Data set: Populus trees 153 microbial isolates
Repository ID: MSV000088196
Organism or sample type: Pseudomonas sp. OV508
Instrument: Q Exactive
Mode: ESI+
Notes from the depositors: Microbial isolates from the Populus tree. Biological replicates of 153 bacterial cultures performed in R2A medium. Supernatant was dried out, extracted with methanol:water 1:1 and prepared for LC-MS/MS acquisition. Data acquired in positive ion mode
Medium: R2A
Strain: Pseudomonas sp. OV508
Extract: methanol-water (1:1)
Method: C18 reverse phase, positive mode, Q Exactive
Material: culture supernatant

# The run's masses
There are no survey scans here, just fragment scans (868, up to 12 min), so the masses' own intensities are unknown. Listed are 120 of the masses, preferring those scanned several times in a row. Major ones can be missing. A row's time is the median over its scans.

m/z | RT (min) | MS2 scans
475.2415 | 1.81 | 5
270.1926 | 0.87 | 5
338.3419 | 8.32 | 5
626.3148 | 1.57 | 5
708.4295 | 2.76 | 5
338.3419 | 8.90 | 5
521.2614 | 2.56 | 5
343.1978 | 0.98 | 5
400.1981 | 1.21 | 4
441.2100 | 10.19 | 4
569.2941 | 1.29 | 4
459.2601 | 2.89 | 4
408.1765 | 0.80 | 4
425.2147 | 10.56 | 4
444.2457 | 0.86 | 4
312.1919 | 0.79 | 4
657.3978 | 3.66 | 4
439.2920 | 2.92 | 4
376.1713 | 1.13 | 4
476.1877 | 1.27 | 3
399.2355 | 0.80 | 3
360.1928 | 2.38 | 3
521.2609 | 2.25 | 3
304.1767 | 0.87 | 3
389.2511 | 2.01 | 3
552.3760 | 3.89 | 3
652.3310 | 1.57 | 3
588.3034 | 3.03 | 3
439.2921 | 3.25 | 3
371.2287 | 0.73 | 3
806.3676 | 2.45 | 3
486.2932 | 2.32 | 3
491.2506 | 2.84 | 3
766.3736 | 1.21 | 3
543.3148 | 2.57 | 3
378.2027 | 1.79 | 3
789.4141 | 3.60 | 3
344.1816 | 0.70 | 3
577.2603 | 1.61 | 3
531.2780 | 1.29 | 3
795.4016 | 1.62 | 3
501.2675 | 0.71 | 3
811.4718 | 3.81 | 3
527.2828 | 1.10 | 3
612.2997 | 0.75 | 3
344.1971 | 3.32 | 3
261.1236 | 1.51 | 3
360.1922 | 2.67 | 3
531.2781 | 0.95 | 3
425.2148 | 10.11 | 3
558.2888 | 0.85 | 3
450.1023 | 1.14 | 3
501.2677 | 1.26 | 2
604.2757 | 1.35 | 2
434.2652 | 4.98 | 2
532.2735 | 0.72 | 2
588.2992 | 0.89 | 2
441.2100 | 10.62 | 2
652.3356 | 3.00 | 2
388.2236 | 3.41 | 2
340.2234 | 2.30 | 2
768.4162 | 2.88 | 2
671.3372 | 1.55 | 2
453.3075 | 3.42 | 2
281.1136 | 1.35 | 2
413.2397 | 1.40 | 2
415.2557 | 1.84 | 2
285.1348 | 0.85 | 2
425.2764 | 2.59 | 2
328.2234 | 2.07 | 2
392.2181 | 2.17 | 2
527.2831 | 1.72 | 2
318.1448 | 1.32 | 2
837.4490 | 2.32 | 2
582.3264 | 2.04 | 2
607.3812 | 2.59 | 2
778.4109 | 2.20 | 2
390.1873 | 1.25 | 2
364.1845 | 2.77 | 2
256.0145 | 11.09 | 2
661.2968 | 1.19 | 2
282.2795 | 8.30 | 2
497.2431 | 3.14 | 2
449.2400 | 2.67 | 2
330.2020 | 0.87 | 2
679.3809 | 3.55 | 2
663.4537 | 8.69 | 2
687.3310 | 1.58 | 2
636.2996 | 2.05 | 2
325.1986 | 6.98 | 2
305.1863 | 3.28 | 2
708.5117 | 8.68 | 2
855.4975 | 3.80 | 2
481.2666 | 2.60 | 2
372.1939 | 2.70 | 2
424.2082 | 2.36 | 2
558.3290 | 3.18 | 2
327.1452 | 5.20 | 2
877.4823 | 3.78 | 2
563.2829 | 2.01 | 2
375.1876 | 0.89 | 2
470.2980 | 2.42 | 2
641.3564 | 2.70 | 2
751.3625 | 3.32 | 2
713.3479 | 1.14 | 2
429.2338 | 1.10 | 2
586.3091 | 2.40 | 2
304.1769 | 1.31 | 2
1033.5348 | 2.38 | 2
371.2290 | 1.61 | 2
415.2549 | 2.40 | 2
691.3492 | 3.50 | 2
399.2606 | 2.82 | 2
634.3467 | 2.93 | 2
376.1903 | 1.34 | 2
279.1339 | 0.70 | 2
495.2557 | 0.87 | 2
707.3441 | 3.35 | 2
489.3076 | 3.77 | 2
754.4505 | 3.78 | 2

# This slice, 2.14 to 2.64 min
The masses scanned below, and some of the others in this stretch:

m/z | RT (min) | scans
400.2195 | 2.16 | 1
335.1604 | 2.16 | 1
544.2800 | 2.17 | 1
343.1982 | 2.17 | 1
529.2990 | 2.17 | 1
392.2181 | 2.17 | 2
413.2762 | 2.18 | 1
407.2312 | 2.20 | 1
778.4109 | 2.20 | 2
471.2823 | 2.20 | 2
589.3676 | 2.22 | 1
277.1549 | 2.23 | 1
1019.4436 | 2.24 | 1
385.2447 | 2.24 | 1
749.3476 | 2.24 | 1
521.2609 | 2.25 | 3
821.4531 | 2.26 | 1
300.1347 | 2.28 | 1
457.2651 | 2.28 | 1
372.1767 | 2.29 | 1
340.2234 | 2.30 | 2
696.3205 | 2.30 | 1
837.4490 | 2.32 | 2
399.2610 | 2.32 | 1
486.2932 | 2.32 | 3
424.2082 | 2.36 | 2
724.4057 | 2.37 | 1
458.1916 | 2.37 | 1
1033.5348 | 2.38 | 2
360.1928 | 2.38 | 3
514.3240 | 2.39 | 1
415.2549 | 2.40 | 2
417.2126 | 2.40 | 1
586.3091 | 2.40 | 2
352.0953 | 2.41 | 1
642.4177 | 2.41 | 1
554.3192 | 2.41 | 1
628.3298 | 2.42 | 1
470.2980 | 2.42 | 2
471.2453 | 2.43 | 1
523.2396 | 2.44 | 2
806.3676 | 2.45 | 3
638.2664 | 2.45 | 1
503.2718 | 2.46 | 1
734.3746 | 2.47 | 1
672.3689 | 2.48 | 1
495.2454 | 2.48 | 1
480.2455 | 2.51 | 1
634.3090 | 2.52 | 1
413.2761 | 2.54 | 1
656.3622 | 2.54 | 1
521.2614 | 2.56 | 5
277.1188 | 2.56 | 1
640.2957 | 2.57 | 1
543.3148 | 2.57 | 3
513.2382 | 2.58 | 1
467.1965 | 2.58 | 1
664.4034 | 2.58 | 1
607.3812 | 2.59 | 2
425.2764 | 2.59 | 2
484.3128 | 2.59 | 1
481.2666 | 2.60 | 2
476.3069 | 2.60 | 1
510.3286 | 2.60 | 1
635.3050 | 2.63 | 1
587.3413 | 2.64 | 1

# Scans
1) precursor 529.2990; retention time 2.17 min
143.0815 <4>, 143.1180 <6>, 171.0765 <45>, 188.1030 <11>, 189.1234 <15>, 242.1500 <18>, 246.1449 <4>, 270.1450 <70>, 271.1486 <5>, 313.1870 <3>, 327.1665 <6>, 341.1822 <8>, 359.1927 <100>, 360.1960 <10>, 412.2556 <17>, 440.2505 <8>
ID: Ion C23H41N6O8+, likely [M+H]+ of C23H40N6O8; structure open. (p = 0.97).
Peaks: m/z 143.0815 C6H11N2O2+; m/z 143.1180 C7H15N2O+; m/z 171.0765 C7H11N2O3+; m/z 188.1030 C7H14N3O3+; m/z 189.1234 C8H17N2O3+; m/z 242.1500 C11H20N3O3+; m/z 270.1450 C12H20N3O4+; m/z 327.1665 C14H23N4O5+; m/z 341.1822 C15H25N4O5+; m/z 359.1927 C15H27N4O6+; m/z 412.2556 C19H34N5O5+; m/z 440.2505 C20H34N5O6+ (loss of C3H7NO2)

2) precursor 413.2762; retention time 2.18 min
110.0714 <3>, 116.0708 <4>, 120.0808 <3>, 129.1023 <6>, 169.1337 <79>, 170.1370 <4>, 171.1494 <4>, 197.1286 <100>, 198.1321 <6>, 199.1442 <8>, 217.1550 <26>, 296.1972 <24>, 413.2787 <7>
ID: Ion C20H37N4O5+, likely [M+H]+ of C20H36N4O5; structure open. (p = 1.00). Likely class: Polypeptides.
Candidates for C20H36N4O5 [M+H]+, with the chance of each: CC(C)C(NC(=O)C(NC(=O)C(NC(=O)C1CCCN1)C(C)C)C(C)C)C(=O)O (in silico) 0.19; something else 0.81
Peaks: m/z 169.1337 C9H17N2O+; m/z 171.1494 C9H19N2O+; m/z 197.1286 C10H17N2O2+; m/z 199.1442 C10H19N2O2+; m/z 217.1550 C10H21N2O3+; m/z 296.1972 C15H26N3O3+; m/z 413.2787 C20H37N4O5+ precursor

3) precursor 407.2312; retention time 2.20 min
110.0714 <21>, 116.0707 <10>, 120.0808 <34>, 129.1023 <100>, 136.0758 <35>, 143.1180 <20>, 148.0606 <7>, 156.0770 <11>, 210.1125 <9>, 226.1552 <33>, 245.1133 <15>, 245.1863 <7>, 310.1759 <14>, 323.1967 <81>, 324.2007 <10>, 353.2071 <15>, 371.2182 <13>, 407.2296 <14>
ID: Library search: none. Formula: undetermined. Fragments with one fitting formula: 156.0770 C6H10N3O2+, 148.0606 C5H10NO4+, 143.1180 C7H15N2O+, 136.0758 C8H10NO+, 116.0707 C5H10NO2+, 110.0714 C5H8N3+. Commonly read as 136.0758 (tyrosine immonium), 110.0714 (histidine immonium), though other structures fit.

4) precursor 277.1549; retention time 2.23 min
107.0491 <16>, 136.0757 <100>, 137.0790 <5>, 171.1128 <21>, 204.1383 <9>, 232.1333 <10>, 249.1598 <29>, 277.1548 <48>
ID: The ion is C15H21N2O3+. (p = 1.00). Likely class: Carboxylic acids and derivatives.
Peaks: m/z 107.0491 C7H7O+; m/z 136.0757 C8H10NO+; m/z 171.1128 C8H15N2O2+; m/z 204.1383 C13H18NO+ (loss of C2H3NO2); m/z 232.1333 C14H18NO2+ (loss of CH3NO); m/z 249.1598 C14H21N2O2+ (loss of CO); m/z 277.1548 C15H21N2O3+ precursor

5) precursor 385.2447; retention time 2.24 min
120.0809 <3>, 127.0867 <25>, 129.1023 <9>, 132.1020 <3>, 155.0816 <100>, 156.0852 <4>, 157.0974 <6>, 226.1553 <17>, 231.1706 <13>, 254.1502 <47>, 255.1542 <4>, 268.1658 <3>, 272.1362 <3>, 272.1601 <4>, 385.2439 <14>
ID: Ion C18H33N4O5+, likely [M+H]+ of C18H32N4O5; structure open. (p = 1.00). Likely class: Polypeptides.
Peaks: m/z 127.0867 C6H11N2O+; m/z 155.0816 C7H11N2O2+; m/z 157.0974 C7H13N2O2+; m/z 226.1553 C11H20N3O2+; m/z 231.1706 C11H23N2O3+; m/z 254.1502 C12H20N3O3+; m/z 272.1601 C12H22N3O4+; m/z 385.2439 C18H33N4O5+ precursor

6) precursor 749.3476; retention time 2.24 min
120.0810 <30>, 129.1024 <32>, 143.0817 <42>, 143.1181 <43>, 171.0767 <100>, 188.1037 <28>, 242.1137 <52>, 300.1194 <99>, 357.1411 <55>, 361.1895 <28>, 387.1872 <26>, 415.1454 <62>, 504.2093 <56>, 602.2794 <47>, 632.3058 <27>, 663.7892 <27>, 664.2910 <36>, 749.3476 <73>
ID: Ion C33H49N8O12+, likely [M+H]+ of C33H48N8O12; structure open. This scan alone may not settle the call. (p = 0.83).
Peaks: m/z 143.0817 C6H11N2O2+; m/z 143.1181 C7H15N2O+; m/z 171.0767 C7H11N2O3+; m/z 188.1037 C7H14N3O3+; m/z 242.1137 C10H16N3O4+; m/z 361.1895 C19H21N8+; m/z 415.1454 C16H23N4O9+; m/z 602.2794 C24H40N7O11+; m/z 749.3476 C33H49N8O12+ precursor

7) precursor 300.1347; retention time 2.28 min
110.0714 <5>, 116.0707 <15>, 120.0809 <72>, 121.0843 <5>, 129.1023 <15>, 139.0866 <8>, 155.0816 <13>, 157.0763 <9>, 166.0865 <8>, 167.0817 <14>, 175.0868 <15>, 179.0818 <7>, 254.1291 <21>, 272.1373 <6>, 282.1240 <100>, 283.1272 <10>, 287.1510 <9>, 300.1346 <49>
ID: Best ion formula, uncertain: C16H18N3O3+. (p = 0.84).
Peaks: m/z 110.0714 C5H8N3+; m/z 116.0707 C5H10NO2+; m/z 139.0866 C7H11N2O+; m/z 155.0816 C7H11N2O2+; m/z 157.0763 C10H9N2+; m/z 166.0865 C9H12NO2+; m/z 167.0817 C8H11N2O2+; m/z 175.0868 C10H11N2O+; m/z 179.0818 C9H11N2O2+; m/z 254.1291 C15H16N3O+ (loss of CH2O2); m/z 282.1240 C16H16N3O2+ (loss of H2O); m/z 300.1346 C16H18N3O3+ precursor

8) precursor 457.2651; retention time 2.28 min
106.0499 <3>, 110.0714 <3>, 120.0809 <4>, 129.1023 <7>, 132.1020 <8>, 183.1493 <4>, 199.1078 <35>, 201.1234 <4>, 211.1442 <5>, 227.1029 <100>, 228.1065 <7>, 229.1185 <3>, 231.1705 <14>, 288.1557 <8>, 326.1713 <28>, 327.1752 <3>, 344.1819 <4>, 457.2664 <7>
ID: Ion C21H37N4O7+, likely [M+H]+ of C21H36N4O7; structure open. (p = 0.99).
Peaks: m/z 132.1020 C6H14NO2+; m/z 183.1493 C10H19N2O+; m/z 199.1078 C9H15N2O3+; m/z 211.1442 C11H19N2O2+; m/z 227.1029 C10H15N2O4+; m/z 231.1705 C11H23N2O3+; m/z 288.1557 C12H22N3O5+; m/z 326.1713 C15H24N3O5+; m/z 457.2664 C21H37N4O7+ precursor

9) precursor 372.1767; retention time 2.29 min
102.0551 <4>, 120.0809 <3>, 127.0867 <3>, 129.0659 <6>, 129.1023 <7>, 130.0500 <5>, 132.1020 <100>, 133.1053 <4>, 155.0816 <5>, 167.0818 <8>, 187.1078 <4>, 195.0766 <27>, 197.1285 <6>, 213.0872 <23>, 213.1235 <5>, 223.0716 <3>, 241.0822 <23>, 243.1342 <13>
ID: Ion C16H26N3O7+, likely [M+H]+ of C16H25N3O7; structure open. (p = 0.72).
Candidates, with the chance of each: Glu-Glu-Ile, CCC(C)C(NC(=O)C(CCC(=O)O)NC(=O)C(N)CCC(=O)O)C(=O)O as [M+H-H2O]+ 0.05; Glu-Glu-Leu, CC(C)CC(NC(=O)C(CCC(=O)O)NC(=O)C(N)CCC(=O)O)C(=O)O as [M+H-H2O]+ 0.04; CCC(C)C(NC(=O)C(CCC(=O)O)NC(=O)C1CCC(=O)N1)C(=O)O as [M+H]+ (in silico) 0.04; something else 0.87
Peaks: m/z 129.0659 C5H9N2O2+; m/z 130.0500 C5H8NO3+; m/z 132.1020 C6H14NO2+; m/z 155.0816 C7H11N2O2+; m/z 167.0818 C8H11N2O2+; m/z 195.0766 C9H11N2O3+; m/z 197.1285 C10H17N2O2+; m/z 213.0872 C9H13N2O4+; m/z 213.1235 C10H17N2O3+; m/z 241.0822 C10H13N2O5+; m/z 243.1342 C11H19N2O4+

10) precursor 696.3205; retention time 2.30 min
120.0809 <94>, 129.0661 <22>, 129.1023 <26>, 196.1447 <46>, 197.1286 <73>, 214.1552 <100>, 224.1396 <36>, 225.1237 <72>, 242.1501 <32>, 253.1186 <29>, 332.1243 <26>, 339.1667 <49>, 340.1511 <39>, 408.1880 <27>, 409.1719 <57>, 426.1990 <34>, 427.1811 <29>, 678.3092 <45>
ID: Ion C30H46N7O12+, likely [M+H]+ of C30H45N7O12; structure open. (p = 0.96). Likely class: Polypeptides.
Peaks: m/z 129.0661 C5H9N2O2+; m/z 196.1447 C10H18N3O+; m/z 197.1286 C10H17N2O2+; m/z 214.1552 C10H20N3O2+; m/z 224.1396 C11H18N3O2+; m/z 225.1237 C11H17N2O3+; m/z 242.1501 C11H20N3O3+; m/z 253.1186 C12H17N2O4+; m/z 332.1243 C16H18N3O5+; m/z 339.1667 C15H23N4O5+; m/z 678.3092 C30H44N7O11+ (loss of H2O)

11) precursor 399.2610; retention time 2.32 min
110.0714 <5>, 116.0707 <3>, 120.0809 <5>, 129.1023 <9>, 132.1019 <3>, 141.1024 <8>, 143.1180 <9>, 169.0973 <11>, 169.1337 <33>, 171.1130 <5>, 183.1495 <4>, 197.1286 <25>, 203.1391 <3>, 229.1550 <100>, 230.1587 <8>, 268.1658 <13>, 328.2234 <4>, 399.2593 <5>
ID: The ion is C19H35N4O5+. May be an in-source fragment. (p = 0.99).
Peaks: m/z 110.0714 C5H8N3+; m/z 141.1024 C7H13N2O+; m/z 143.1180 C7H15N2O+; m/z 169.0973 C8H13N2O2+; m/z 169.1337 C9H17N2O+; m/z 171.1130 C8H15N2O2+; m/z 183.1495 C10H19N2O+; m/z 197.1286 C10H17N2O2+; m/z 229.1550 C11H21N2O3+; m/z 268.1658 C13H22N3O3+; m/z 399.2593 C19H35N4O5+ precursor

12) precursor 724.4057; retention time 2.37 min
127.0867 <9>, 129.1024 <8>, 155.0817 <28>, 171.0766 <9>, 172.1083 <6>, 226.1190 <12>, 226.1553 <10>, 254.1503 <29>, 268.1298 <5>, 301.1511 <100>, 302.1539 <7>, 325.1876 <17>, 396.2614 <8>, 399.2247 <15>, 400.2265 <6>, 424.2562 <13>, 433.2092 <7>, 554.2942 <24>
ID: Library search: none. Formula: undetermined. Fragments with one fitting formula: 172.1083 C7H14N3O2+, 171.0766 C7H11N2O3+, 155.0817 C7H11N2O2+, 127.0867 C6H11N2O+.

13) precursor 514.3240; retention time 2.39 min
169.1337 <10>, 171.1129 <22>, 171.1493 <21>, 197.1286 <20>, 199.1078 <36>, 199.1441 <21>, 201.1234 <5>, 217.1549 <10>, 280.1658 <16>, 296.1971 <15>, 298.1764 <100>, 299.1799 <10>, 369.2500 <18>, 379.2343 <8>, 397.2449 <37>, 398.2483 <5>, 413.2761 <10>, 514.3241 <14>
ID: Ion C24H44N5O7+, likely [M+H]+ of C24H43N5O7; structure open. (p = 1.00). Likely class: Polypeptides.
Candidates for C24H43N5O7 [M+H]+, with the chance of each: CC(C)C(NC(=O)C(NC(=O)C(NC(=O)C1CCCN1C(=O)C(N)C(C)O)C(C)C)C(C)C)C(=O)O (in silico) 0.11; something else 0.89
Peaks: m/z 169.1337 C9H17N2O+; m/z 171.1129 C8H15N2O2+; m/z 171.1493 C9H19N2O+; m/z 197.1286 C10H17N2O2+; m/z 199.1078 C9H15N2O3+; m/z 199.1441 C10H19N2O2+; m/z 201.1234 C9H17N2O3+; m/z 217.1549 C10H21N2O3+; m/z 280.1658 C14H22N3O3+; m/z 296.1971 C15H26N3O3+; m/z 298.1764 C14H24N3O4+; m/z 369.2500 C18H33N4O4+; m/z 379.2343 C19H31N4O4+; m/z 397.2449 C19H33N4O5+; m/z 413.2761 C20H37N4O5+; m/z 514.3241 C24H44N5O7+ precursor

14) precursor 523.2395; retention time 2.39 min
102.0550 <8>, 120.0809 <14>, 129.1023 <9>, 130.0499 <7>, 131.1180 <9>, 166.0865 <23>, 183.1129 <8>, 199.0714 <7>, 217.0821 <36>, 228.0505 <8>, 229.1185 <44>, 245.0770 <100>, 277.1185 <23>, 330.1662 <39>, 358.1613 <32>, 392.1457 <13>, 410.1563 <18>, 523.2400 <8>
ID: Ion C24H35N4O9+, likely [M+H]+ of C24H34N4O9; structure open. (p = 1.00).
Peaks: m/z 102.0550 C4H8NO2+; m/z 130.0499 C5H8NO3+; m/z 131.1180 C6H15N2O+; m/z 166.0865 C9H12NO2+; m/z 183.1129 C9H15N2O2+; m/z 199.0714 C8H11N2O4+; m/z 217.0821 C8H13N2O5+; m/z 228.0505 C9H10NO6+; m/z 229.1185 C10H17N2O4+; m/z 245.0770 C9H13N2O6+; m/z 277.1185 C14H17N2O4+; m/z 330.1662 C14H24N3O6+; m/z 358.1613 C15H24N3O7+; m/z 392.1457 C18H22N3O7+; m/z 410.1563 C18H24N3O8+; m/z 523.2400 C24H35N4O9+ precursor

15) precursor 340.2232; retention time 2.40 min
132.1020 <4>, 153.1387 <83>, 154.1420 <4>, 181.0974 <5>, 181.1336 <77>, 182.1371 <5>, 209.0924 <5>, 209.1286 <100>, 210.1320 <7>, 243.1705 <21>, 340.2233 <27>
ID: Ion C17H30N3O4+, likely [M+H]+ of C17H29N3O4; structure open. (p = 0.98).
Peaks: m/z 153.1387 C9H17N2+; m/z 181.0974 C9H13N2O2+; m/z 181.1336 C10H17N2O+; m/z 209.0924 C10H13N2O3+; m/z 209.1286 C11H17N2O2+; m/z 243.1705 C12H23N2O3+ (loss of C5H7NO); m/z 340.2233 C17H30N3O4+ precursor

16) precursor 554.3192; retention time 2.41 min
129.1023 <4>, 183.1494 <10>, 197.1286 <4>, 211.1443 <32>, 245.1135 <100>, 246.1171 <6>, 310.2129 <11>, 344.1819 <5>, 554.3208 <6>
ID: Ion C26H44N5O8+, likely [M+H]+ of C26H43N5O8; structure open. (p = 0.97).
Candidates for C26H43N5O8 [M+H]+, with the chance of each: CC(C)CC(N)C(=O)N1CCCC1C(=O)NC(C(=O)N1CCCC1C(=O)NC(CCC(=O)O)C(=O)O)C(C)C (in silico) 0.09; CCC(C)C(N)C(=O)N1CCCC1C(=O)NC(C(=O)N1CCCC1C(=O)NC(CCC(=O)O)C(=O)O)C(C)C (in silico) 0.03; something else 0.88
Peaks: m/z 183.1494 C10H19N2O+; m/z 197.1286 C10H17N2O2+; m/z 211.1443 C11H19N2O2+; m/z 245.1135 C10H17N2O5+; m/z 310.2129 C16H28N3O3+; m/z 344.1819 C15H26N3O6+; m/z 554.3208 C26H44N5O8+ precursor

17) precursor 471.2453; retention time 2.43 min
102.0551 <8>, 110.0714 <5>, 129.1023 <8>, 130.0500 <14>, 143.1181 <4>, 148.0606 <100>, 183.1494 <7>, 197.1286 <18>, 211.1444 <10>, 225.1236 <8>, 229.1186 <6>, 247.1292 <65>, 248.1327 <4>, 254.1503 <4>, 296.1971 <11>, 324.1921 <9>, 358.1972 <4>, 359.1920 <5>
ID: Ion C21H35N4O8+, likely [M+H]+ of C21H34N4O8; structure open. (p = 0.96). Likely class: Polypeptides.
Peaks: m/z 102.0551 C4H8NO2+; m/z 110.0714 C5H8N3+; m/z 130.0500 C5H8NO3+; m/z 148.0606 C5H10NO4+; m/z 183.1494 C10H19N2O+; m/z 197.1286 C10H17N2O2+; m/z 211.1444 C11H19N2O2+; m/z 225.1236 C11H17N2O3+; m/z 229.1186 C10H17N2O4+; m/z 247.1292 C10H19N2O5+; m/z 296.1971 C15H26N3O3+; m/z 324.1921 C16H26N3O4+; m/z 359.1920 C15H27N4O6+

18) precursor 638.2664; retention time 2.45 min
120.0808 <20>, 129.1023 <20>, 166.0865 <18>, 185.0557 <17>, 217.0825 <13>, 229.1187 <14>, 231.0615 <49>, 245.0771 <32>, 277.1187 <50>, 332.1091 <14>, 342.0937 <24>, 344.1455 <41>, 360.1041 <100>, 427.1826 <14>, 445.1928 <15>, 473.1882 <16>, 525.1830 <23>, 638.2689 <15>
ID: Ion C28H40N5O12+, likely [M+H]+ of C28H39N5O12; structure open. (p = 0.99). Likely class: Carboxylic acids and derivatives.
Peaks: m/z 166.0865 C9H12NO2+; m/z 185.0557 C7H9N2O4+; m/z 217.0825 C8H13N2O5+; m/z 229.1187 C10H17N2O4+; m/z 231.0615 C8H11N2O6+; m/z 245.0771 C9H13N2O6+; m/z 277.1187 C14H17N2O4+; m/z 332.1091 C12H18N3O8+; m/z 342.0937 C13H16N3O8+; m/z 344.1455 C14H22N3O7+; m/z 360.1041 C13H18N3O9+; m/z 445.1928 C18H29N4O9+; m/z 473.1882 C19H29N4O10+; m/z 525.1830 C22H29N4O11+; m/z 638.2689 C28H40N5O12+ precursor

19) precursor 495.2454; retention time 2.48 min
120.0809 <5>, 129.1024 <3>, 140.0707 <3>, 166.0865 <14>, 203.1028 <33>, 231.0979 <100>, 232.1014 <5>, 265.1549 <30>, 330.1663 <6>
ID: Ion C23H35N4O8+, likely [M+H]+ of C23H34N4O8; structure open. (p = 1.00).
Candidates for C23H34N4O8 [M+H]+, with the chance of each: CC(C)C(NC(=O)C(CCC(=O)O)NC(=O)C(N)C(C)O)C(=O)NC(Cc1ccccc1)C(=O)O (in silico) 0.17; something else 0.83
Peaks: m/z 166.0865 C9H12NO2+; m/z 203.1028 C8H15N2O4+; m/z 231.0979 C9H15N2O5+; m/z 265.1549 C14H21N2O3+; m/z 330.1663 C14H24N3O6+

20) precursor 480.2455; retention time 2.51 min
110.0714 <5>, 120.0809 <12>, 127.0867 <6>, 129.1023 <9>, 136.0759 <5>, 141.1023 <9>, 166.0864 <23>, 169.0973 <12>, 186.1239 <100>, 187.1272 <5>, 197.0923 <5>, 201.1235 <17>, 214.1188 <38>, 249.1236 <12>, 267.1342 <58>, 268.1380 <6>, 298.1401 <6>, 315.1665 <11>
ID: Ion C22H34N5O7+, likely [M+H]+ of C22H33N5O7; structure open. (p = 1.00). Likely class: Polypeptides.
Candidates for C22H33N5O7 [M+H]+, with the chance of each: CC(C)C(NC(=O)C(N)CC(N)=O)C(=O)NC(C(=O)NC(Cc1ccccc1)C(=O)O)C(C)O (in silico) 0.10; something else 0.90
Peaks: m/z 110.0714 C5H8N3+; m/z 127.0867 C6H11N2O+; m/z 136.0759 C8H10NO+; m/z 141.1023 C7H13N2O+; m/z 166.0864 C9H12NO2+; m/z 169.0973 C8H13N2O2+; m/z 186.1239 C8H16N3O2+; m/z 197.0923 C9H13N2O3+; m/z 201.1235 C9H17N2O3+; m/z 214.1188 C9H16N3O3+; m/z 249.1236 C13H17N2O3+; m/z 267.1342 C13H19N2O4+; m/z 298.1401 C13H20N3O5+; m/z 315.1665 C13H23N4O5+

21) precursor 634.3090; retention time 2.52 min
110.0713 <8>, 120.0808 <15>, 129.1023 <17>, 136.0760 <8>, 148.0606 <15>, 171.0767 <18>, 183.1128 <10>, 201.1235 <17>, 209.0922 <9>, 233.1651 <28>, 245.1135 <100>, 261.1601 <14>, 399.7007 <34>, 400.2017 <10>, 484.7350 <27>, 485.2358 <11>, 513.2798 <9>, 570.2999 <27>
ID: Ion C30H44N5O10+, likely [M+H]+ of C30H43N5O10; structure open. This scan alone may not settle the call. (p = 0.86).
Peaks: m/z 110.0713 C5H8N3+; m/z 136.0760 C8H10NO+; m/z 148.0606 C5H10NO4+; m/z 171.0767 C7H11N2O3+; m/z 183.1128 C9H15N2O2+; m/z 201.1235 C9H17N2O3+; m/z 209.0922 C10H13N2O3+; m/z 233.1651 C14H21N2O+; m/z 245.1135 C10H17N2O5+; m/z 261.1601 C15H21N2O2+; m/z 485.2358 C22H35N3O9+•

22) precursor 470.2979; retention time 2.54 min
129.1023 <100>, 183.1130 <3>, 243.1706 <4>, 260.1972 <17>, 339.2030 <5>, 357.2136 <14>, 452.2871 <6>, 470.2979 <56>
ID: The ion is C22H40N5O6+. (p = 0.91).
Peaks: m/z 260.1972 C12H26N3O3+; m/z 339.2030 C16H27N4O4+; m/z 357.2136 C16H29N4O5+; m/z 452.2871 C22H38N5O5+ (loss of H2O); m/z 470.2979 C22H40N5O6+ precursor

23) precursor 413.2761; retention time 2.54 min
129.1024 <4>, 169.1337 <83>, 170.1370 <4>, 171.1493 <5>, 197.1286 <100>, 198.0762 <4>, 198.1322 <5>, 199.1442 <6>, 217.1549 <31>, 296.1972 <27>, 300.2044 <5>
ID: Ion C20H37N4O5+, likely [M+H]+ of C20H36N4O5; structure open. (p = 1.00). Likely class: Polypeptides.
Candidates for C20H36N4O5 [M+H]+, with the chance of each: CC(C)C(NC(=O)C(NC(=O)C(NC(=O)C1CCCN1)C(C)C)C(C)C)C(=O)O (in silico) 0.19; something else 0.81
Peaks: m/z 169.1337 C9H17N2O+; m/z 171.1493 C9H19N2O+; m/z 197.1286 C10H17N2O2+; m/z 199.1442 C10H19N2O2+; m/z 217.1549 C10H21N2O3+; m/z 296.1972 C15H26N3O3+

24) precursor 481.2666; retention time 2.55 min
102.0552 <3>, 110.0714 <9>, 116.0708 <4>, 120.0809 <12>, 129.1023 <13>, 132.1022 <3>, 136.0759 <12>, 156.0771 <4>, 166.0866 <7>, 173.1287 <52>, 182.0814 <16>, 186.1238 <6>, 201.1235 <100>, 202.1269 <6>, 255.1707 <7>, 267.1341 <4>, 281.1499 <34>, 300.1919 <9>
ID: Ion C23H37N4O7+, likely [M+H]+ of C23H36N4O7; structure open. (p = 0.97). Likely class: Polypeptides.
Candidates for C23H36N4O7 [M+H]+, with the chance of each: CCC(C)C(NC(=O)C(N)CO)C(=O)NC(C(=O)NC(Cc1ccc(O)cc1)C(=O)O)C(C)C (in silico) 0.06; CC(C)CC(NC(=O)C(N)CO)C(=O)NC(C(=O)NC(Cc1ccc(O)cc1)C(=O)O)C(C)C (in silico) 0.04; something else 0.90
Peaks: m/z 110.0714 C5H8N3+; m/z 136.0759 C8H10NO+; m/z 166.0866 C9H12NO2+; m/z 173.1287 C8H17N2O2+; m/z 182.0814 C9H12NO3+; m/z 186.1238 C8H16N3O2+; m/z 201.1235 C9H17N2O3+; m/z 255.1707 C13H23N2O3+; m/z 281.1499 C14H21N2O4+; m/z 300.1919 C14H26N3O4+

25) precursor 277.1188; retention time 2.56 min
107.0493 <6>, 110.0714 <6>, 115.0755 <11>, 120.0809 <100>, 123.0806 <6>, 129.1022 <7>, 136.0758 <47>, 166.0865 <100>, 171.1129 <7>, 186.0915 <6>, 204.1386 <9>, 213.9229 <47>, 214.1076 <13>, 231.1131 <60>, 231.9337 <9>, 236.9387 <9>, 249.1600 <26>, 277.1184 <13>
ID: Ion C14H17N2O4+, likely [M+H]+ of C14H16N2O4; structure open. (p = 0.90). Likely class: Carboxylic acids and derivatives.
Peaks: m/z 107.0493 C7H7O+; m/z 115.0755 C6H11O2+; m/z 123.0806 C8H11O+; m/z 136.0758 C8H10NO+; m/z 166.0865 C9H12NO2+; m/z 186.0915 C12H12NO+ (loss of C2H5NO3); m/z 231.1131 C13H15N2O2+ (loss of CH2O2); m/z 277.1184 C14H17N2O4+ precursor

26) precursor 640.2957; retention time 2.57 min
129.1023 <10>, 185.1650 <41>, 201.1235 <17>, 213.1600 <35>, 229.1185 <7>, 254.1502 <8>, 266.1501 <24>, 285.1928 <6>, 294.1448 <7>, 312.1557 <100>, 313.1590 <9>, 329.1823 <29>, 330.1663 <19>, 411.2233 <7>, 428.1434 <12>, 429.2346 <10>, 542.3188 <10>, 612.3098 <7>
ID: Ion C25H47N5O12P+, likely [M+H]+ of C25H46N5O12P; structure open. (p = 0.97).
Peaks: m/z 185.1650 C10H21N2O+; m/z 201.1235 C9H17N2O3+; m/z 213.1600 C11H21N2O2+; m/z 229.1185 C10H17N2O4+; m/z 254.1502 C12H20N3O3+; m/z 266.1501 C13H20N3O3+; m/z 285.1928 C13H25N4O3+; m/z 294.1448 C14H20N3O4+; m/z 312.1557 C14H22N3O5+; m/z 329.1823 C14H25N4O5+; m/z 330.1663 C14H24N3O6+; m/z 428.1434 C14H27N3O10P+; m/z 542.3188 C25H44N5O8+ (loss of H3PO4)

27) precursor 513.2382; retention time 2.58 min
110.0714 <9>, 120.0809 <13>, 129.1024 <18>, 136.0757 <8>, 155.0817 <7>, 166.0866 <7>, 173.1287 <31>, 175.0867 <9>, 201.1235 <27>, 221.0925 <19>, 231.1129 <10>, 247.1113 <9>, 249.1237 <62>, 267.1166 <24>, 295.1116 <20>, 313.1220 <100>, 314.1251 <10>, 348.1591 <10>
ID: Ion C23H37N4O7S+, likely [M+H]+ of C23H36N4O7S; structure open. (p = 0.98). Likely class: Carboxylic acids and derivatives.
Peaks: m/z 110.0714 C5H8N3+; m/z 136.0757 C8H10NO+; m/z 155.0817 C7H11N2O2+; m/z 166.0866 C9H12NO2+; m/z 173.1287 C8H17N2O2+; m/z 175.0867 C10H11N2O+; m/z 201.1235 C9H17N2O3+; m/z 221.0925 C11H13N2O3+; m/z 231.1129 C13H15N2O2+; m/z 249.1237 C13H17N2O3+; m/z 295.1116 C14H19N2O3S+; m/z 313.1220 C14H21N2O4S+

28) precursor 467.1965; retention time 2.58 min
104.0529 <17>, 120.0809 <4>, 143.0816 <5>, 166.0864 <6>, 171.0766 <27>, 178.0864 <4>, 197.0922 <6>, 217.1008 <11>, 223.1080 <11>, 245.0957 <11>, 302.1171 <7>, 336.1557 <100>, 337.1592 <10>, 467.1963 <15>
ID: Ion C21H31N4O6S+, likely [M+H]+ of C21H30N4O6S; structure open. (p = 1.00). Likely class: Carboxylic acids and derivatives.
Candidates for C21H30N4O6S [M+H]+, with the chance of each: CSCCC(N)C(=O)N1CC(O)CC1C(=O)NCC(=O)NC(Cc1ccccc1)C(=O)O (in silico) 0.17; something else 0.83
Peaks: m/z 104.0529 C4H10NS+; m/z 143.0816 C6H11N2O2+; m/z 166.0864 C9H12NO2+; m/z 171.0766 C7H11N2O3+; m/z 178.0864 C10H12NO2+; m/z 197.0922 C9H13N2O3+; m/z 223.1080 C11H15N2O3+; m/z 336.1557 C16H22N3O5+; m/z 467.1963 C21H31N4O6S+ precursor

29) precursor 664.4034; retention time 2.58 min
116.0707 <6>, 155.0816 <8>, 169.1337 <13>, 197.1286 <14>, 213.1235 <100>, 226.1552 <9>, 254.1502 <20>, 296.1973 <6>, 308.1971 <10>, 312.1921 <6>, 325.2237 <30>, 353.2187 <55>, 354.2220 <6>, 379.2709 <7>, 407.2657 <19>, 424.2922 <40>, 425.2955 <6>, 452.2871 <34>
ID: Ion C32H54N7O8+, likely [M+H]+ of C32H53N7O8; structure open. (p = 0.97). Likely class: Polypeptides.
Peaks: m/z 116.0707 C5H10NO2+; m/z 155.0816 C7H11N2O2+; m/z 169.1337 C9H17N2O+; m/z 197.1286 C10H17N2O2+; m/z 213.1235 C10H17N2O3+; m/z 226.1552 C11H20N3O2+; m/z 254.1502 C12H20N3O3+; m/z 296.1973 C15H26N3O3+; m/z 308.1971 C16H26N3O3+; m/z 312.1921 C15H26N3O4+; m/z 452.2871 C22H38N5O5+

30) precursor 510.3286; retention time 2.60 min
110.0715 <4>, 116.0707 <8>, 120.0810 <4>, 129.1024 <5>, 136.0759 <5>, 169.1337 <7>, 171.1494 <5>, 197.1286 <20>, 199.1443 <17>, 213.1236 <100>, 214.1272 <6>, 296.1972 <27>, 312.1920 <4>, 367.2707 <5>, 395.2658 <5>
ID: Ion C25H44N5O6+, likely [M+H]+ of C25H43N5O6; structure open. (p = 1.00). Likely class: Polypeptides.
Candidates for C25H43N5O6 [M+H]+, with the chance of each: CC(C)C(N)C(=O)NC(C(=O)NC(C(=O)N1CCCC1C(=O)N1CCCC1C(=O)O)C(C)C)C(C)C 0.49; CC(C)C(N)C(=O)NC(C(=O)N1CCCC1C(=O)NC(C(=O)N1CCCC1C(=O)O)C(C)C)C(C)C 0.03; something else 0.48
Peaks: m/z 110.0715 C5H8N3+; m/z 116.0707 C5H10NO2+; m/z 136.0759 C8H10NO+; m/z 169.1337 C9H17N2O+; m/z 171.1494 C9H19N2O+; m/z 197.1286 C10H17N2O2+; m/z 199.1443 C10H19N2O2+; m/z 213.1236 C10H17N2O3+; m/z 296.1972 C15H26N3O3+; m/z 367.2707 C19H35N4O3+; m/z 395.2658 C20H35N4O4+

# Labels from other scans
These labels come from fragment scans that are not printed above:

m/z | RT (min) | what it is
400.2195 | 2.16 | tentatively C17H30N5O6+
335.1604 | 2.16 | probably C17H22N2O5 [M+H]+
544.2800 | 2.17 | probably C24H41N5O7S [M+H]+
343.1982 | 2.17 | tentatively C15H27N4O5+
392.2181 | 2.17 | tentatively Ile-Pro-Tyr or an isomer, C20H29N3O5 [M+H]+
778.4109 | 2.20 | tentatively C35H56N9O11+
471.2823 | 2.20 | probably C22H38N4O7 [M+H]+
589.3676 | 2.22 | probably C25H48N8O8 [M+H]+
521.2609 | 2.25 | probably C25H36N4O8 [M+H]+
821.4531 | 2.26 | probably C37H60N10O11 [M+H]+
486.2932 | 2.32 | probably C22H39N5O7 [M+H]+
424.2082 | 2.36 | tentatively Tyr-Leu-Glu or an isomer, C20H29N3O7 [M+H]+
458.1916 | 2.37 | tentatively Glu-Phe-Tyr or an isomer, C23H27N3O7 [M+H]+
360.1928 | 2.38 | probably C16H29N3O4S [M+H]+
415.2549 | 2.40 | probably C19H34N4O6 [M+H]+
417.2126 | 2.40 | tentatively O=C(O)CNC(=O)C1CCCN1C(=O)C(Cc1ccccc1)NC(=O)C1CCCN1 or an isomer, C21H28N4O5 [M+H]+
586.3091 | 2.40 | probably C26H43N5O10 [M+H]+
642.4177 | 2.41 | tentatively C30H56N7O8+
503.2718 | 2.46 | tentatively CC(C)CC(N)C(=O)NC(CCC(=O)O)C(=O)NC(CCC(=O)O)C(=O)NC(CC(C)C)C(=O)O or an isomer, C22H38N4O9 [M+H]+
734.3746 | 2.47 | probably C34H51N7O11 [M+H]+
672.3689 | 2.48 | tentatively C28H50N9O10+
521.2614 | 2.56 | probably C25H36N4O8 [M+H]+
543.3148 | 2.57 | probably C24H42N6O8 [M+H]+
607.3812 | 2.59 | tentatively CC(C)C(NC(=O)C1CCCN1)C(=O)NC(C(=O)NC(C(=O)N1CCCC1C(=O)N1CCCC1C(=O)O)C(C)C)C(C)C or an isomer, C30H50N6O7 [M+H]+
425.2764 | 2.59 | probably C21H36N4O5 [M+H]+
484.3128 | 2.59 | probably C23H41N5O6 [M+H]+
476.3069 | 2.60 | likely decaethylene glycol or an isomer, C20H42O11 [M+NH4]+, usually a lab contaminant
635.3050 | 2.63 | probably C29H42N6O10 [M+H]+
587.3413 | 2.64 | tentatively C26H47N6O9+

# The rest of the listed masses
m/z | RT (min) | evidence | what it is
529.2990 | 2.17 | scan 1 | probably C23H40N6O8 [M+H]+
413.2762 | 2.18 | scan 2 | probably C20H36N4O5 [M+H]+
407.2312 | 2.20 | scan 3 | unlabelled
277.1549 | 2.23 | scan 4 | C15H21N2O3+
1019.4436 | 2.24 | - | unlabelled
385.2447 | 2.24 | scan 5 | probably C18H32N4O5 [M+H]+
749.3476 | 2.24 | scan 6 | probably C33H48N8O12 [M+H]+
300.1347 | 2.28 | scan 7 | tentatively C16H18N3O3+
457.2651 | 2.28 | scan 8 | probably C21H36N4O7 [M+H]+
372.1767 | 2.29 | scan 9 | probably C16H25N3O7 [M+H]+
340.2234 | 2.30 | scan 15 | probably C17H29N3O4 [M+H]+
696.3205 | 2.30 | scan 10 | probably C30H45N7O12 [M+H]+
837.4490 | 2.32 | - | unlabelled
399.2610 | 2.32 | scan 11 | C19H35N4O5+
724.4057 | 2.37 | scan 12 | unlabelled
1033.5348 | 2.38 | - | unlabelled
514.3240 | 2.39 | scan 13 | probably C24H43N5O7 [M+H]+
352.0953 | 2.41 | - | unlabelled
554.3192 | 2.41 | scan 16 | probably C26H43N5O8 [M+H]+
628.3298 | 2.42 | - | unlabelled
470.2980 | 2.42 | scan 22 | C22H40N5O6+
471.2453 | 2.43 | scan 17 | probably C21H34N4O8 [M+H]+
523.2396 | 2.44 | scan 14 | probably C24H34N4O9 [M+H]+
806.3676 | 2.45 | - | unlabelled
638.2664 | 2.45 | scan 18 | probably C28H39N5O12 [M+H]+
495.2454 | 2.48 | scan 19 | probably C23H34N4O8 [M+H]+
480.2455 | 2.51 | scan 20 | probably C22H33N5O7 [M+H]+
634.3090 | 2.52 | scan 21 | probably C30H43N5O10 [M+H]+
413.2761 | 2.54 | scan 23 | probably C20H36N4O5 [M+H]+
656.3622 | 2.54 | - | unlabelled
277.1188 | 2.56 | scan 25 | probably C14H16N2O4 [M+H]+
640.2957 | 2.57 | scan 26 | probably C25H46N5O12P [M+H]+
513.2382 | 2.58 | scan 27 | probably C23H36N4O7S [M+H]+
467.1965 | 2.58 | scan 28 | probably C21H30N4O6S [M+H]+
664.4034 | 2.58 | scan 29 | probably C32H53N7O8 [M+H]+
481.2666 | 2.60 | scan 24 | probably C23H36N4O7 [M+H]+
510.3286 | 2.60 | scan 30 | probably C25H43N5O6 [M+H]+